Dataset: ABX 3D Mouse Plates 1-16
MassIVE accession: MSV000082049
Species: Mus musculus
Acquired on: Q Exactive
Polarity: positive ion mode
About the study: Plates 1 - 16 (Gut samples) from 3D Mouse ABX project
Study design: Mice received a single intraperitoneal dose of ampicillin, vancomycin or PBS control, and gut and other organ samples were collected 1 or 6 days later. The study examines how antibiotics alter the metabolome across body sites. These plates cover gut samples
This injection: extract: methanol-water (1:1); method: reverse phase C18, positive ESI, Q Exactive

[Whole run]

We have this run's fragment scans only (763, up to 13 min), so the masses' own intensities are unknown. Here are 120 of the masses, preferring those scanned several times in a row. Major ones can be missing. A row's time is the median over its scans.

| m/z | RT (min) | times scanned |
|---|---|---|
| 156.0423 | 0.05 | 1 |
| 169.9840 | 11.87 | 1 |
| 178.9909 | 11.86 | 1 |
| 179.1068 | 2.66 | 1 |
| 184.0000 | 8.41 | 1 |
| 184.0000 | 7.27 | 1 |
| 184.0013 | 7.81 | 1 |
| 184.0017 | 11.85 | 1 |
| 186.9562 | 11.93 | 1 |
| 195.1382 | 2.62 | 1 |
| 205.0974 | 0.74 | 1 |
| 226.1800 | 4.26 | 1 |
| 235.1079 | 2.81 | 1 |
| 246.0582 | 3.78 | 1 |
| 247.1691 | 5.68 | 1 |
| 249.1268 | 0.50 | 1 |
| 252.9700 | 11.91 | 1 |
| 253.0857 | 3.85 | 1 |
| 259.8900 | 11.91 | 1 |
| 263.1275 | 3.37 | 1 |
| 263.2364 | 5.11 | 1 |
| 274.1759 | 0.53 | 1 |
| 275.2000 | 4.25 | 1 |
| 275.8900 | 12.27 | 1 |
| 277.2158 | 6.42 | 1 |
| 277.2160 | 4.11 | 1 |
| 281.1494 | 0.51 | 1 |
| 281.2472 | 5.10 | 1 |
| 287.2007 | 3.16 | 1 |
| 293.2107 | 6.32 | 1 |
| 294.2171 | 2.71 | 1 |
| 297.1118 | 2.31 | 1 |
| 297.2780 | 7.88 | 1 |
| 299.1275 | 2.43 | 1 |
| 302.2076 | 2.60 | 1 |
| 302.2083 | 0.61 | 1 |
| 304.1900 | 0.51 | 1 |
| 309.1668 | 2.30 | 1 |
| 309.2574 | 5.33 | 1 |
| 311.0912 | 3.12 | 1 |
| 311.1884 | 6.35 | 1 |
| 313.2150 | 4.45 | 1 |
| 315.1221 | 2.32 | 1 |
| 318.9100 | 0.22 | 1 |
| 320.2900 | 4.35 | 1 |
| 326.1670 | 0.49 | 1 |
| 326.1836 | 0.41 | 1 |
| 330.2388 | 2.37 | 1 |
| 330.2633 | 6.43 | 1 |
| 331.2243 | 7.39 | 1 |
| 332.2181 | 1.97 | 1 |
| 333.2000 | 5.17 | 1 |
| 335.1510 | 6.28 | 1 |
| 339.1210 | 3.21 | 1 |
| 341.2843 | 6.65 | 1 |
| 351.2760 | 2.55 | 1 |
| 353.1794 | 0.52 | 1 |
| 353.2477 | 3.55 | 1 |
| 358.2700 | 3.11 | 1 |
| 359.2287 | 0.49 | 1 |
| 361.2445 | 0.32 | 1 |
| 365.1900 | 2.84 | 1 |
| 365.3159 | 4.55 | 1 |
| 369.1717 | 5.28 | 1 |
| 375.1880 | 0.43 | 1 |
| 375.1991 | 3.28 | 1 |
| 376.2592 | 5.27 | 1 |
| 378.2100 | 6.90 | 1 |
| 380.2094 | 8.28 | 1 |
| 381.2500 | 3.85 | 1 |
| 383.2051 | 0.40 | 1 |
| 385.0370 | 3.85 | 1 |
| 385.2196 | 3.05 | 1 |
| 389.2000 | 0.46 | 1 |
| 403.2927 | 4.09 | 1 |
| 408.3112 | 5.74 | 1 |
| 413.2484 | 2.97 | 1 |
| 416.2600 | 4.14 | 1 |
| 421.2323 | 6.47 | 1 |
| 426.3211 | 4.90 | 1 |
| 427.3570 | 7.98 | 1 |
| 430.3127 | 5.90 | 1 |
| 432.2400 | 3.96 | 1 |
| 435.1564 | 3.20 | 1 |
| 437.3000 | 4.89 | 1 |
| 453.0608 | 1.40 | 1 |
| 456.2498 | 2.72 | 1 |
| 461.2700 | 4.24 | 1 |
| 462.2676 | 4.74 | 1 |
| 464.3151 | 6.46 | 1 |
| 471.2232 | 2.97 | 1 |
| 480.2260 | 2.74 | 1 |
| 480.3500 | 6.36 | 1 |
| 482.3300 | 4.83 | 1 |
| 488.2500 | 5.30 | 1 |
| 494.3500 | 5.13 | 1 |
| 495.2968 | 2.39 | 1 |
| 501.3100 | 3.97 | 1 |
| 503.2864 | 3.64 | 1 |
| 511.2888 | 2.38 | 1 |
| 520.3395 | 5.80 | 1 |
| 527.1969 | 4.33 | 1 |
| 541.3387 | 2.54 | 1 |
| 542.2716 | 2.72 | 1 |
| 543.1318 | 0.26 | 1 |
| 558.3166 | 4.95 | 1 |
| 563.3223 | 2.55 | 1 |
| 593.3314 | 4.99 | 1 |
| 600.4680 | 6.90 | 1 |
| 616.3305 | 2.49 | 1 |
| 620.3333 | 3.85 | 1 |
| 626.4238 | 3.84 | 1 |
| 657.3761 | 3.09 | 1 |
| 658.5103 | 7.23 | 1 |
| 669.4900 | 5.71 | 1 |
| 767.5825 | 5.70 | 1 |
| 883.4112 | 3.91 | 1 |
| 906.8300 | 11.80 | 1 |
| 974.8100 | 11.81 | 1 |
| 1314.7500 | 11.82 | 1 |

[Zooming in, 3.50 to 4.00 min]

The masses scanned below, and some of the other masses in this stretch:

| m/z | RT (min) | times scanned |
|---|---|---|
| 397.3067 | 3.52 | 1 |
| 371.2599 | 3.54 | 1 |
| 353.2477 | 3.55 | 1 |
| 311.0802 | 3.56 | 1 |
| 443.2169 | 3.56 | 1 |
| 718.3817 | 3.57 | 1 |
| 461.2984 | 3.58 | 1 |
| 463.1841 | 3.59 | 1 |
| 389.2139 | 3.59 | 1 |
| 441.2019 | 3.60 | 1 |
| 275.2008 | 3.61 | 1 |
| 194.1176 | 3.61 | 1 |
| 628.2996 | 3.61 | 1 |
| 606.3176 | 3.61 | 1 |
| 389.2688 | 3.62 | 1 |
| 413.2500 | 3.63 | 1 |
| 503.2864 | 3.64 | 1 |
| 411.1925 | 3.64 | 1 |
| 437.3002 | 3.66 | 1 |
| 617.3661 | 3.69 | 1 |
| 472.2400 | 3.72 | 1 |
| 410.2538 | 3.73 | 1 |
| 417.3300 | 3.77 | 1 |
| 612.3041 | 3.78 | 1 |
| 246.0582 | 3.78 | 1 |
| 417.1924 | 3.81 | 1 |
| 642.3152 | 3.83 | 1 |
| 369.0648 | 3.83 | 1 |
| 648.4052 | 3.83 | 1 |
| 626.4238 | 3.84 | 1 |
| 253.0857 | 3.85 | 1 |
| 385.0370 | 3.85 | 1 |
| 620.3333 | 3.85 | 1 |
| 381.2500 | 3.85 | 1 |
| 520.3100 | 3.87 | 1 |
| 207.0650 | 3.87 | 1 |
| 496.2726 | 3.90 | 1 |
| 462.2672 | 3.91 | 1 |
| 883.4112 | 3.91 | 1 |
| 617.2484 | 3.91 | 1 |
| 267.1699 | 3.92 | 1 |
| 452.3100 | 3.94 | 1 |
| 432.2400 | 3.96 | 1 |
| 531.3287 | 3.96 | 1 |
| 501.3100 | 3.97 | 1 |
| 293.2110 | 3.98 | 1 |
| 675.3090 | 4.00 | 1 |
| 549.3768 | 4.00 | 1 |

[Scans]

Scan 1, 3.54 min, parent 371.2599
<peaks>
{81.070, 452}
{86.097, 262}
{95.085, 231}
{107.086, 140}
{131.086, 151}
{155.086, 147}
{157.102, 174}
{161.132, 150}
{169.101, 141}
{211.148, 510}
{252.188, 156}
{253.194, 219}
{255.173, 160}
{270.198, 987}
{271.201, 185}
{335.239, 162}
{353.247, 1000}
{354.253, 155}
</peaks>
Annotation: Losses from the precursor: 2 H2O to 335.239. Low-mass fragments fit 169.101 C13H13+, 161.132 C12H17+, 157.102 C12H13+, 155.086 C12H11+, 131.086 C10H11+, 107.086 C8H11+, 95.085 C7H11+, 86.097 C5H12N+, 81.070 C6H9+. No formula scored well. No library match.

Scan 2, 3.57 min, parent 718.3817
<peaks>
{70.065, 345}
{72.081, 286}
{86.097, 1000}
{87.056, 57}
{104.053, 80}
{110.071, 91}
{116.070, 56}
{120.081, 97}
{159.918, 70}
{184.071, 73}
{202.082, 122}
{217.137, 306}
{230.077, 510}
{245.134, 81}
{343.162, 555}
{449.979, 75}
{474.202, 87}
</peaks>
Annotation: Low-mass fragments fit 120.081 C8H10N+, 116.070 C5H10NO2+, 110.071 C5H8N3+, 87.056 C3H7N2O+, 86.097 C5H12N+, 72.081 C4H10N+, 70.065 C4H8N+. No formula scored well. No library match.

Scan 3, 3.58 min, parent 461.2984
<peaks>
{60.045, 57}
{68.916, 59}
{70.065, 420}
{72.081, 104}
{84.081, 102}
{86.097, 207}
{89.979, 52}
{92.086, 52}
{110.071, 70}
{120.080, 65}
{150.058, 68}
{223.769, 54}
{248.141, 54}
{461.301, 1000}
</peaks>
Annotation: Low-mass fragments fit 120.080 C8H10N+, 110.071 C5H8N3+, 86.097 C5H12N+, 84.081 C5H10N+, 72.081 C4H10N+, 70.065 C4H8N+, 60.045 C2H6NO+. No formula scored well. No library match.

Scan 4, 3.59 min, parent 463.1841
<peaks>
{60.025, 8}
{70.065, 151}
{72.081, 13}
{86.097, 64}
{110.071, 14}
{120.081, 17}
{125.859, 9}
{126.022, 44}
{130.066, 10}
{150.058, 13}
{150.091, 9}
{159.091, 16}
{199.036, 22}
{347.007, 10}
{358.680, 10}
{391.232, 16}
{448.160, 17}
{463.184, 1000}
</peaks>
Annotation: Likely Diferuloyl putrescine, COc1cc(C=CC(=O)NCCCCNC(=O)C=Cc2ccc(O)c(OC)c2)ccc1O (C24H28N2O6, [M+Na]+). Confidence 0.71.
Assigned peaks: 463.184 C24H28N2NaO6+ precursor | 448.160 C23H25N2NaO6+• | 159.091 C10H11N2+ | 150.091 C9H12NO+ | 130.066 C9H8N+ | 120.081 C8H10N+ | 86.097 C5H12N+ | 72.081 C4H10N+ | 70.065 C4H8N+
Ranked candidates for C24H28N2O6 [M+Na]+: Diferuloyl putrescine, COc1cc(C=CC(=O)NCCCCNC(=O)C=Cc2ccc(O)c(OC)c2)ccc1O 0.71 | other 0.29

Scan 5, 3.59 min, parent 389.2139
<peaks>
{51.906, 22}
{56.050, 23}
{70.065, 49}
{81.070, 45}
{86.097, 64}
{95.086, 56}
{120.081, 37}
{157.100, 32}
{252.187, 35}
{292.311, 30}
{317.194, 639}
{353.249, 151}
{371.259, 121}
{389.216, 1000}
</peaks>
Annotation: Tentatively CCCCOCCOCCOCCOCCOCCOCCC(=O)O (C17H34O8, [M+Na]+). Confidence 0.67.
Assigned peaks: 389.216 C17H34NaO8+ precursor | 317.194 C14H30NaO6+ | 157.100 C12H13+ | 95.086 C7H11+ | 81.070 C6H9+
Ranked candidates for C17H34O8 [M+Na]+: CCCCOCCOCCOCCOCCOCCOCCC(=O)O 0.67 | other 0.33

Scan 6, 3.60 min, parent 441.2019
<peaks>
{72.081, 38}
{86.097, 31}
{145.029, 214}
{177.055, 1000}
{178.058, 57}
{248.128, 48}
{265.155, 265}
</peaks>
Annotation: Comes out with scan 4, and the two masses fit one molecule, C24H28N2O6, as [M+Na]+ there and [M+H]+ here. [M+H]+ of Diferuloyl putrescine (C24H28N2O6); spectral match. COc1cc(C=CC(=O)NCCCCNC(=O)C=Cc2ccc(O)c(OC)c2)ccc1O.
Assigned peaks: 265.155 C14H21N2O3+ (*NCCCCNC(=O)C=Cc1ccc(O)c(OC)c1) | 248.128 C14H18NO3+ (*CCCCNC(=O)C=Cc1ccc(O)c(OC)c1) | 177.055 C10H9O3+ feruloyl acylium | 145.029 C9H5O2+

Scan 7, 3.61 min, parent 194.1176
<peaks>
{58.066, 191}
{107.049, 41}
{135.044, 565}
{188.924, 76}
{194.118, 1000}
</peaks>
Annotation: Tentatively (4-carboxyphenyl)methyl-trimethylazanium, C[N+](C)(C)Cc1ccc(C(=O)O)cc1 (C11H16NO2, [M]+). Confidence 0.57.
Assigned peaks: 194.118 C11H16NO2+ precursor | 135.044 C8H7O2+ | 107.049 C7H7O+ | 58.066 C3H8N+
Ranked candidates for C11H16NO2 [M]+: (4-carboxyphenyl)methyl-trimethylazanium, C[N+](C)(C)Cc1ccc(C(=O)O)cc1 0.57 | (3-carboxyphenyl)methyl-trimethylazanium, C[N+](C)(C)Cc1cccc(C(=O)O)c1 0.06 | other 0.37

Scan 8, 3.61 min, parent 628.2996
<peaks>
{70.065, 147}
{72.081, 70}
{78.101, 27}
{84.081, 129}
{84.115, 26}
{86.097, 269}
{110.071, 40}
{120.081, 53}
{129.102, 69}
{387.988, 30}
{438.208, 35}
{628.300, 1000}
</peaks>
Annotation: Low-mass fragments fit 129.102 C6H13N2O+, 120.081 C8H10N+, 110.071 C5H8N3+, 86.097 C5H12N+, 84.081 C5H10N+, 72.081 C4H10N+, 70.065 C4H8N+. No formula scored well. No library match.

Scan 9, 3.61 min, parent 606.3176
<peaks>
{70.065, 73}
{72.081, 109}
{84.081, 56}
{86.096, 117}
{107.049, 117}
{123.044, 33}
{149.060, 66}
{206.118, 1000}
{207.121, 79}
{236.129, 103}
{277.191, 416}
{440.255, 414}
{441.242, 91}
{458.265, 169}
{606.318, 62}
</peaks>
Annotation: Low-mass fragments fit 107.049 C7H7O+, 86.096 C5H12N+, 84.081 C5H10N+, 72.081 C4H10N+, 70.065 C4H8N+. Tentative formulas, best first: C34H44N3O7+ 0.15. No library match.

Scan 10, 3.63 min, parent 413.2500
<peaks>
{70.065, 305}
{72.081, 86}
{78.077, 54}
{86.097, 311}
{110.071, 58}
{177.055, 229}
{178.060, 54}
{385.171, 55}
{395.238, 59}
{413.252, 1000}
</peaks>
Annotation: Low-mass fragments fit 110.071 C5H8N3+, 86.097 C5H12N+, 72.081 C4H10N+, 70.065 C4H8N+. No formula scored well. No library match.

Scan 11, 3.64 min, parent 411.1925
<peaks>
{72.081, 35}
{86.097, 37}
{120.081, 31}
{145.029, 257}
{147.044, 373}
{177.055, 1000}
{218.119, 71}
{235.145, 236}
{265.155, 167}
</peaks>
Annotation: Likely COc1cc(C=CC(=O)NCCCCNC(=O)C=Cc2ccc(O)cc2)ccc1O (C23H26N2O5, [M+H]+). Confidence 0.72.
Assigned peaks: 265.155 C14H21N2O3+ | 235.145 C13H19N2O2+ (*NCCCCNC(=O)C=Cc1ccc(O)cc1) | 177.055 C10H9O3+ feruloyl acylium | 147.044 C9H7O2+ coumaroyl acylium | 145.029 C9H5O2+
Ranked candidates for C23H26N2O5 [M+H]+: COc1cc(C=CC(=O)NCCCCNC(=O)C=Cc2ccc(O)cc2)ccc1O 0.72 | Coumaroyl feruloylputrescine, COc1cc(C=CC(=O)N(CCCCN)C(=O)C=Cc2ccc(O)cc2)ccc1O 0.04 | other 0.24

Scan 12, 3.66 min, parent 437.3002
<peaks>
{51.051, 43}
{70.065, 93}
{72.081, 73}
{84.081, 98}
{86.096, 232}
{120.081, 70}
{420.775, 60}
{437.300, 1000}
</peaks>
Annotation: Tentative composition C22H42N2NaO5+. Another ion of the same compound would help confirm this. Confidence 0.69.
Assigned peaks: 437.300 C22H42N2NaO5+ precursor | 120.081 C8H10N+ | 86.096 C5H12N+ | 84.081 C5H10N+ | 72.081 C4H10N+ | 70.065 C4H8N+

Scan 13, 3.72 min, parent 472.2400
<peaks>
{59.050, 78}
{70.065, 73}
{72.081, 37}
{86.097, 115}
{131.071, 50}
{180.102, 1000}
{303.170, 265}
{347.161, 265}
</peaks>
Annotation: Tentative composition C20H34N5O8+. This spectrum alone may not be enough to confirm it. Confidence 0.54.
Assigned peaks: 347.161 C18H23N2O5+ | 303.170 C17H23N2O3+ | 180.102 C10H14NO2+ | 131.071 C6H11O3+ | 86.097 C5H12N+ | 70.065 C4H8N+ | 59.050 C3H7O+

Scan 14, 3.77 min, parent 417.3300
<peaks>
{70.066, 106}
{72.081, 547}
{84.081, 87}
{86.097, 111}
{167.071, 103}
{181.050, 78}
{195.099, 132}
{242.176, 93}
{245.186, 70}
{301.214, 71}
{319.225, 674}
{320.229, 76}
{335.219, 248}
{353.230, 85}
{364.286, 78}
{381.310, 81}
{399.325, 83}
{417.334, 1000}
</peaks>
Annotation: Tentative composition C22H45N2O5+. A better scan would help confirm this. Confidence 0.82.
Assigned peaks: 417.334 C22H45N2O5+ precursor | 364.286 C22H38NO3+ | 301.214 C15H29N2O4+ | 245.186 C12H25N2O3+ | 242.176 C13H24NO3+ | 195.099 C6H15N2O5+ | 181.050 C9H9O4+ | 167.071 C9H11O3+ | 86.097 C5H12N+ | 84.081 C5H10N+ | 72.081 C4H10N+ | 70.066 C4H8N+

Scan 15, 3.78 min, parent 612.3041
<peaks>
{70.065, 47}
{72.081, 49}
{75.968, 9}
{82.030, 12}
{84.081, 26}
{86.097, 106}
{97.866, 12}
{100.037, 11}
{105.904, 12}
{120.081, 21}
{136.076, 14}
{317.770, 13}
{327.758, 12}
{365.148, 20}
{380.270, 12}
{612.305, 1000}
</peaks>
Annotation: Low-mass fragments fit 136.076 C8H10NO+, 120.081 C8H10N+, 86.097 C5H12N+, 84.081 C5H10N+, 72.081 C4H10N+, 70.065 C4H8N+. No formula scored well. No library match.

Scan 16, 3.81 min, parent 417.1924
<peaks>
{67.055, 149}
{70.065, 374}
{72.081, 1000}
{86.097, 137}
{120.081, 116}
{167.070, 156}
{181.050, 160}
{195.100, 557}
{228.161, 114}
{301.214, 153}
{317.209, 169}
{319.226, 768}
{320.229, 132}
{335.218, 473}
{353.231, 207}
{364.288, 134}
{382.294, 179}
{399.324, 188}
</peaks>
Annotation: Low-mass fragments fit 120.081 C8H10N+, 86.097 C5H12N+, 72.081 C4H10N+, 70.065 C4H8N+, 67.055 C5H7+. No formula scored well. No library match.

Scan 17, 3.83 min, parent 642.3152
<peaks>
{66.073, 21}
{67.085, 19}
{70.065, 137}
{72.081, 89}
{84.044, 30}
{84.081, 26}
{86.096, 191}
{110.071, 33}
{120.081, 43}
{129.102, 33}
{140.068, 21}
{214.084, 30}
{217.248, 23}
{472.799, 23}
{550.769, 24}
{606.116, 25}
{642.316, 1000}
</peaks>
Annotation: Low-mass fragments fit 129.102 C6H13N2O+, 120.081 C8H10N+, 110.071 C5H8N3+, 86.096 C5H12N+, 84.081 C5H10N+, 84.044 C4H6NO+, 72.081 C4H10N+, 70.065 C4H8N+. Tentative formulas, best first: C35H45N3NaO7+ 0.21. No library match.

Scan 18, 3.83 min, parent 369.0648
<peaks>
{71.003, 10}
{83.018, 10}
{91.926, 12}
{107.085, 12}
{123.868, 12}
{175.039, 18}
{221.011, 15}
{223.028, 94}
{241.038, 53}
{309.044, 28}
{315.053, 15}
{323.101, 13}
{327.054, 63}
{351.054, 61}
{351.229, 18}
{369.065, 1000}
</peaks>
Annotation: Losses from the precursor: H2O to 351.054, C2H2O to 327.054, C2H4O2 to 309.044. Low-mass fragments fit 107.085 C8H11+. Tentative formulas, best first: C16H17O8S+ 0.22. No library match.

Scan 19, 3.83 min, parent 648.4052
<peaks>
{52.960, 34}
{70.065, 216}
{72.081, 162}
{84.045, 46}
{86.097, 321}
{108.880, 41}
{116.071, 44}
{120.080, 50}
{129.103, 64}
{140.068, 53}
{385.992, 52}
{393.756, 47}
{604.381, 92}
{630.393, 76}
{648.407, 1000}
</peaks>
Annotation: Likely formula C30H55N7O7 ([M+Na]+, ion C30H55N7NaO7+). Another ion of the same compound would help confirm this. Confidence 0.92.
Assigned peaks: 648.407 C30H55N7NaO7+ precursor | 630.393 C30H53N7NaO6+ | 129.103 C6H13N2O+ | 116.071 C5H10NO2+ | 86.097 C5H12N+ | 84.045 C4H6NO+ | 72.081 C4H10N+ | 70.065 C4H8N+

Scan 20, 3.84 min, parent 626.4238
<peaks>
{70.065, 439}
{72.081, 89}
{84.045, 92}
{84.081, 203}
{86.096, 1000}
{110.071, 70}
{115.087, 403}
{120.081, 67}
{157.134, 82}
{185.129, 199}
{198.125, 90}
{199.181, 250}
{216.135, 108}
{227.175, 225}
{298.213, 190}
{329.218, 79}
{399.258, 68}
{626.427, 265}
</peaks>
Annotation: Elutes with scan 19, and together they fit one molecule, C30H55N7O7, as [M+Na]+ there and [M+H]+ here. That would make the ion C30H56N7O7+.
Assigned peaks: 626.427 C30H56N7O7+ precursor | 399.258 C14H35N6O7+ | 329.218 C15H29N4O4+ | 298.213 C15H28N3O3+ | 216.135 C9H18N3O3+ | 199.181 C11H23N2O+ | 185.129 C9H17N2O2+ | 157.134 C8H17N2O+ | 120.081 C8H10N+ | 115.087 C5H11N2O+ | 110.071 C5H8N3+ | 86.096 C5H12N+ | 84.081 C5H10N+ | 84.045 C4H6NO+ | 72.081 C4H10N+ | 70.065 C4H8N+

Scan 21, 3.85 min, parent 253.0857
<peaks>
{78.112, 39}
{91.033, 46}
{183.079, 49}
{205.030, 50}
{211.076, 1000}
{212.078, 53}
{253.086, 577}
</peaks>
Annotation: Tentative composition C16H13O3+. Confidence 0.81.
Assigned peaks: 253.086 C16H13O3+ precursor | 211.076 C14H11O2+

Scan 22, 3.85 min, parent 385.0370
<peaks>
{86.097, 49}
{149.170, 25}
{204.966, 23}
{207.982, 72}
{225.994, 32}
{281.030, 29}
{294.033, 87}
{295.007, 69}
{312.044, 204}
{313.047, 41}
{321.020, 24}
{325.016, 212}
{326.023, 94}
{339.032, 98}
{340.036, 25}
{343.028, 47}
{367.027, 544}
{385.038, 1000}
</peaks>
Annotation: Losses from the precursor: H2O to 367.027, CH2O2 to 339.032, C2H4O2 to 325.016. Low-mass fragments fit 86.097 C5H12N+. No formula scored well. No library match.

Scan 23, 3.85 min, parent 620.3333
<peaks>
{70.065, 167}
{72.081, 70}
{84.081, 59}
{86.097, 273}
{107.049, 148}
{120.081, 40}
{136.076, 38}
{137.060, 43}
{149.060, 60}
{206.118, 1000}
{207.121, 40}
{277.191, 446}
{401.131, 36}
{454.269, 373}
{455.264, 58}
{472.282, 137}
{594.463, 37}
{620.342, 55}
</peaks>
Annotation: Tentative composition C35H46N3O7+. A better scan would help confirm this. Confidence 0.71.
Assigned peaks: 472.282 C26H38N3O5+ | 454.269 C26H36N3O4+ | 277.191 C16H25N2O2+ | 206.118 C12H16NO2+ | 149.060 C9H9O2+ | 137.060 C8H9O2+ | 107.049 C7H7O+ | 86.097 C5H12N+ | 84.081 C5H10N+ | 72.081 C4H10N+ | 70.065 C4H8N+

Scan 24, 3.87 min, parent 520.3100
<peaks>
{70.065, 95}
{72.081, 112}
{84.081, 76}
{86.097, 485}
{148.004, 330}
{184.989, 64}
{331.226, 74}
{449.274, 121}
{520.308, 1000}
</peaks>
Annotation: Low-mass fragments fit 86.097 C5H12N+, 84.081 C5H10N+, 72.081 C4H10N+, 70.065 C4H8N+. Tentative formulas, best first: C29H46NO5S+ 0.21. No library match.

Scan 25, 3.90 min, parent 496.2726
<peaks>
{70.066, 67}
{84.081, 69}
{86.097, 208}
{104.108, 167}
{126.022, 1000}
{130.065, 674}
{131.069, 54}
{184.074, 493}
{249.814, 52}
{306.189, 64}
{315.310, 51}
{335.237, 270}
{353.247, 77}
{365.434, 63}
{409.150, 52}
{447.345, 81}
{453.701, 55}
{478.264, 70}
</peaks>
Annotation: Tentative formulas, best first: C26H42NO6S+ 0.85. Under C26H42NO6S+: peaks explained: 478.264 C26H40NO5S+, 353.247 C24H33O2+, 335.237 C24H31O+, 306.189 C18H28NOS+, 130.065 C9H8N+, 126.022 C2H8NO3S+, 104.108 C5H14NO+, 86.097 C5H12N+, 84.081 C5H10N+, 70.066 C4H8N+. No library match.

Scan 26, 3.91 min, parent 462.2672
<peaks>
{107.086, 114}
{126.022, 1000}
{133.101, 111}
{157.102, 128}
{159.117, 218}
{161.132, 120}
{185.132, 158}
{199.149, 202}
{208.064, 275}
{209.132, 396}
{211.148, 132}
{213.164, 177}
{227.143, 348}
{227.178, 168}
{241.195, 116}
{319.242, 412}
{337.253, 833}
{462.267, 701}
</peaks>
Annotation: Tentative composition C26H40NO4S+. Confidence 0.64.
Assigned peaks: 462.267 C26H40NO4S+ precursor | 337.253 C24H33O+ | 319.242 C24H31+ | 241.195 C18H25+ | 227.143 C16H19O+ | 213.164 C16H21+ | 211.148 C16H19+ | 209.132 C16H17+ | 208.064 C7H14NO4S+ | 199.149 C15H19+ | 185.132 C14H17+ | 161.132 C12H17+ | 159.117 C12H15+ | 157.102 C12H13+ | 133.101 C10H13+ | 126.022 C2H8NO3S+ | 107.086 C8H11+

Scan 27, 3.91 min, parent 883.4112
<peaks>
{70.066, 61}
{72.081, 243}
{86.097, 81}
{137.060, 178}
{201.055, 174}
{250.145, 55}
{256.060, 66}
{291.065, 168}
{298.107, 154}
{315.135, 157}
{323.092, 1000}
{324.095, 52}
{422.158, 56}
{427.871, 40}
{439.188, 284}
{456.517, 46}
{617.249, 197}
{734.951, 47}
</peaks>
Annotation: Low-mass fragments fit 86.097 C5H12N+, 72.081 C4H10N+, 70.066 C4H8N+. No formula scored well. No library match.

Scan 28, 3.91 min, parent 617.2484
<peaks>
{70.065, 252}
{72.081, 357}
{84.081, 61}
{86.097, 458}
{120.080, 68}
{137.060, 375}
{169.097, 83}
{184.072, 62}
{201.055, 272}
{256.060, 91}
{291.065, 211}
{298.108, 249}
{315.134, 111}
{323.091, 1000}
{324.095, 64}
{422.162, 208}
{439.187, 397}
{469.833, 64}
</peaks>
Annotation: Low-mass fragments fit 120.080 C8H10N+, 86.097 C5H12N+, 84.081 C5H10N+, 72.081 C4H10N+, 70.065 C4H8N+. Tentative formulas, best first: C34H37N2O9+ 0.09. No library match.

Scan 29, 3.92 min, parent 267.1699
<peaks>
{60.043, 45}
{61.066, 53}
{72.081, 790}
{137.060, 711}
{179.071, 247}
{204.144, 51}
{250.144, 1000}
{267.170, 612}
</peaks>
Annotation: [M+H]+ of C14H22N2O3; a weak lead is COc1cc(CCC(=O)NCCCCN)ccc1O or something close to it. Confidence 0.53. Likely class: Phenols.
Assigned peaks: 267.170 C14H23N2O3+ precursor | 250.144 C14H20NO3+ | 179.071 C10H11O3+ | 137.060 C8H9O2+ | 72.081 C4H10N+ | 61.066 C3H9O+
Ranked candidates for C14H22N2O3 [M+H]+: COc1cc(CCC(=O)NCCCCN)ccc1O 0.45 | other 0.55

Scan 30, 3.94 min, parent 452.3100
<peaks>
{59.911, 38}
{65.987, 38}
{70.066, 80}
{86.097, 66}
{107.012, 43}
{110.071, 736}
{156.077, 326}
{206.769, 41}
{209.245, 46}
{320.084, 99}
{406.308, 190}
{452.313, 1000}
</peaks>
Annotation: Tentative composition C24H42N3O5+. Confidence 0.62.
Assigned peaks: 452.313 C24H42N3O5+ precursor | 406.308 C23H40N3O3+ | 156.077 C6H10N3O2+ | 110.071 C5H8N3+ | 86.097 C5H12N+ | 70.066 C4H8N+
Ranked candidates for C24H41N3O5 [M+H]+: O=C(O)CCCCCCCCCCCCCCCCC(=O)NC(Cc1cnc[nH]1)C(=O)O (in silico) 0.21 | other 0.79

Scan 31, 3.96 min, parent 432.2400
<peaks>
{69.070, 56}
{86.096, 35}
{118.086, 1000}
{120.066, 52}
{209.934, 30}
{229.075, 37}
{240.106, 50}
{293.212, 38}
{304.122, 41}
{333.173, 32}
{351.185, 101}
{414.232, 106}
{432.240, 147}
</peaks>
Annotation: Tentative composition C21H38NO6S+. A better scan would help confirm this. Confidence 0.64.
Assigned peaks: 432.240 C21H38NO6S+ precursor | 414.232 C21H36NO5S+ | 351.185 C16H31O6S+ | 304.122 C13H22NO5S+ | 240.106 C12H18NO2S+ | 120.066 C4H10NO3+ | 118.086 C5H12NO2+ | 69.070 C5H9+

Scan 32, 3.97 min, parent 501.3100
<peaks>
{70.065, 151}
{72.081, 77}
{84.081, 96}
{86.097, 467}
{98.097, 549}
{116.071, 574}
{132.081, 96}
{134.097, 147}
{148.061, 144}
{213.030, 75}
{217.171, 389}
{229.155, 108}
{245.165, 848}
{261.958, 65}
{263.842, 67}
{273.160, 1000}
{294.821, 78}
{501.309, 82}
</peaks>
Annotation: Low-mass fragments fit 148.061 C5H10NO4+, 134.097 C9H12N+, 132.081 C9H10N+, 116.071 C5H10NO2+, 98.097 C6H12N+, 86.097 C5H12N+, 84.081 C5H10N+, 72.081 C4H10N+, 70.065 C4H8N+. Tentative formulas, best first: C32H41N2O3+ 0.14. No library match.

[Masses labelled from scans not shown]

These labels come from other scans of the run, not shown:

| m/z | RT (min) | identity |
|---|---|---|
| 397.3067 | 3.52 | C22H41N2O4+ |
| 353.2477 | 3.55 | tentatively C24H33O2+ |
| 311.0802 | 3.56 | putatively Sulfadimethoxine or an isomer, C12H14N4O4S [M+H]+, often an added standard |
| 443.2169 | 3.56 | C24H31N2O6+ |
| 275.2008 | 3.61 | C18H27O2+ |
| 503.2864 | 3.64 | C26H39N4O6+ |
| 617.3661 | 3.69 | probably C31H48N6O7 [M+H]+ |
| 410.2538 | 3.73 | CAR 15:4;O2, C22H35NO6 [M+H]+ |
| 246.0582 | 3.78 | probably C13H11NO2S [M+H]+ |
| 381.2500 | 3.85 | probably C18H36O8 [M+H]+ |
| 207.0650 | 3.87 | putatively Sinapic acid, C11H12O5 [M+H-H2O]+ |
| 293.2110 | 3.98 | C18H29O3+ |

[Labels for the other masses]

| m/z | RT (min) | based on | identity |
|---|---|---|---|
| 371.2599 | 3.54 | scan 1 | not assigned |
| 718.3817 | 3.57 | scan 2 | not assigned |
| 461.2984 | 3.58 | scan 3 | not assigned |
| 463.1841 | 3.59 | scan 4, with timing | probably [M+Na]+ of the molecule that gives 441.2019 (putatively Diferuloyl putrescine) |
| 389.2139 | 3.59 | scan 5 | tentatively CCCCOCCOCCOCCOCCOCCOCCC(=O)O, C17H34O8 [M+Na]+, usually a lab contaminant |
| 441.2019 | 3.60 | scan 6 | putatively Diferuloyl putrescine, C24H28N2O6 [M+H]+ |
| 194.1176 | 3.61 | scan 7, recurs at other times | tentatively (4-carboxyphenyl)methyl-trimethylazanium, C11H16NO2 [M]+, usually a lab contaminant (perhaps background, or a peak's tail) |
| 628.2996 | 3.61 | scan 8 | not assigned |
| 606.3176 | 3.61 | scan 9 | not assigned |
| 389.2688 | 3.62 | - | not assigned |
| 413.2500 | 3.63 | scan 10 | not assigned |
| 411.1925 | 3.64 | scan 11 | likely COc1cc(C=CC(=O)NCCCCNC(=O)C=Cc2ccc(O)cc2)ccc1O, C23H26N2O5 [M+H]+ |
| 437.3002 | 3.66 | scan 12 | tentatively C22H42N2NaO5+ |
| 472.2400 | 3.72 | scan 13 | tentatively C20H34N5O8+ |
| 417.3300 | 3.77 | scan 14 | tentatively C22H45N2O5+ |
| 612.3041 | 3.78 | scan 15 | not assigned |
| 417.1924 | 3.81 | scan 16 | not assigned |
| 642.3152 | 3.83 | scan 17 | not assigned |
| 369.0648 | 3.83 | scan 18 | not assigned |
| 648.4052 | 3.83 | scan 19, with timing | probably [M+Na]+ of the molecule that gives 626.4238 (C30H55N7O7) |
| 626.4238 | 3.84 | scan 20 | probably C30H55N7O7 [M+H]+ |
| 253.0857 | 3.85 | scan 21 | tentatively C16H13O3+ |
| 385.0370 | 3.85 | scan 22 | not assigned |
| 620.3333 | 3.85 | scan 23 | tentatively C35H46N3O7+ |
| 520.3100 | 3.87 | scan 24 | not assigned |
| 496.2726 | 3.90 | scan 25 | not assigned |
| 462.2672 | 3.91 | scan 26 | tentatively C26H40NO4S+ |
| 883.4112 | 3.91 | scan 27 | not assigned |
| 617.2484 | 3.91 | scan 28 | not assigned |
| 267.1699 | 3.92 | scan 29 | tentatively COc1cc(CCC(=O)NCCCCN)ccc1O or an isomer, C14H22N2O3 [M+H]+ |
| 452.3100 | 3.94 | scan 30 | tentatively C24H42N3O5+ |
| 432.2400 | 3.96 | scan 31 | tentatively C21H38NO6S+ |
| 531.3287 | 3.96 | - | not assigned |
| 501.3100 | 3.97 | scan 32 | not assigned |
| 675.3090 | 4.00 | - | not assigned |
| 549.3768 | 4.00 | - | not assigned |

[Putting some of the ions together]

- At 3.60 min, 2 masses probably come from one molecule, putatively Diferuloyl putrescine (C24H28N2O6): 441.2019 [M+H]+ and 463.1841 [M+Na]+.
- At 3.84 min, 2 masses probably come from one molecule, C30H55N7O7: 626.4238 [M+H]+ and 648.4052 [M+Na]+.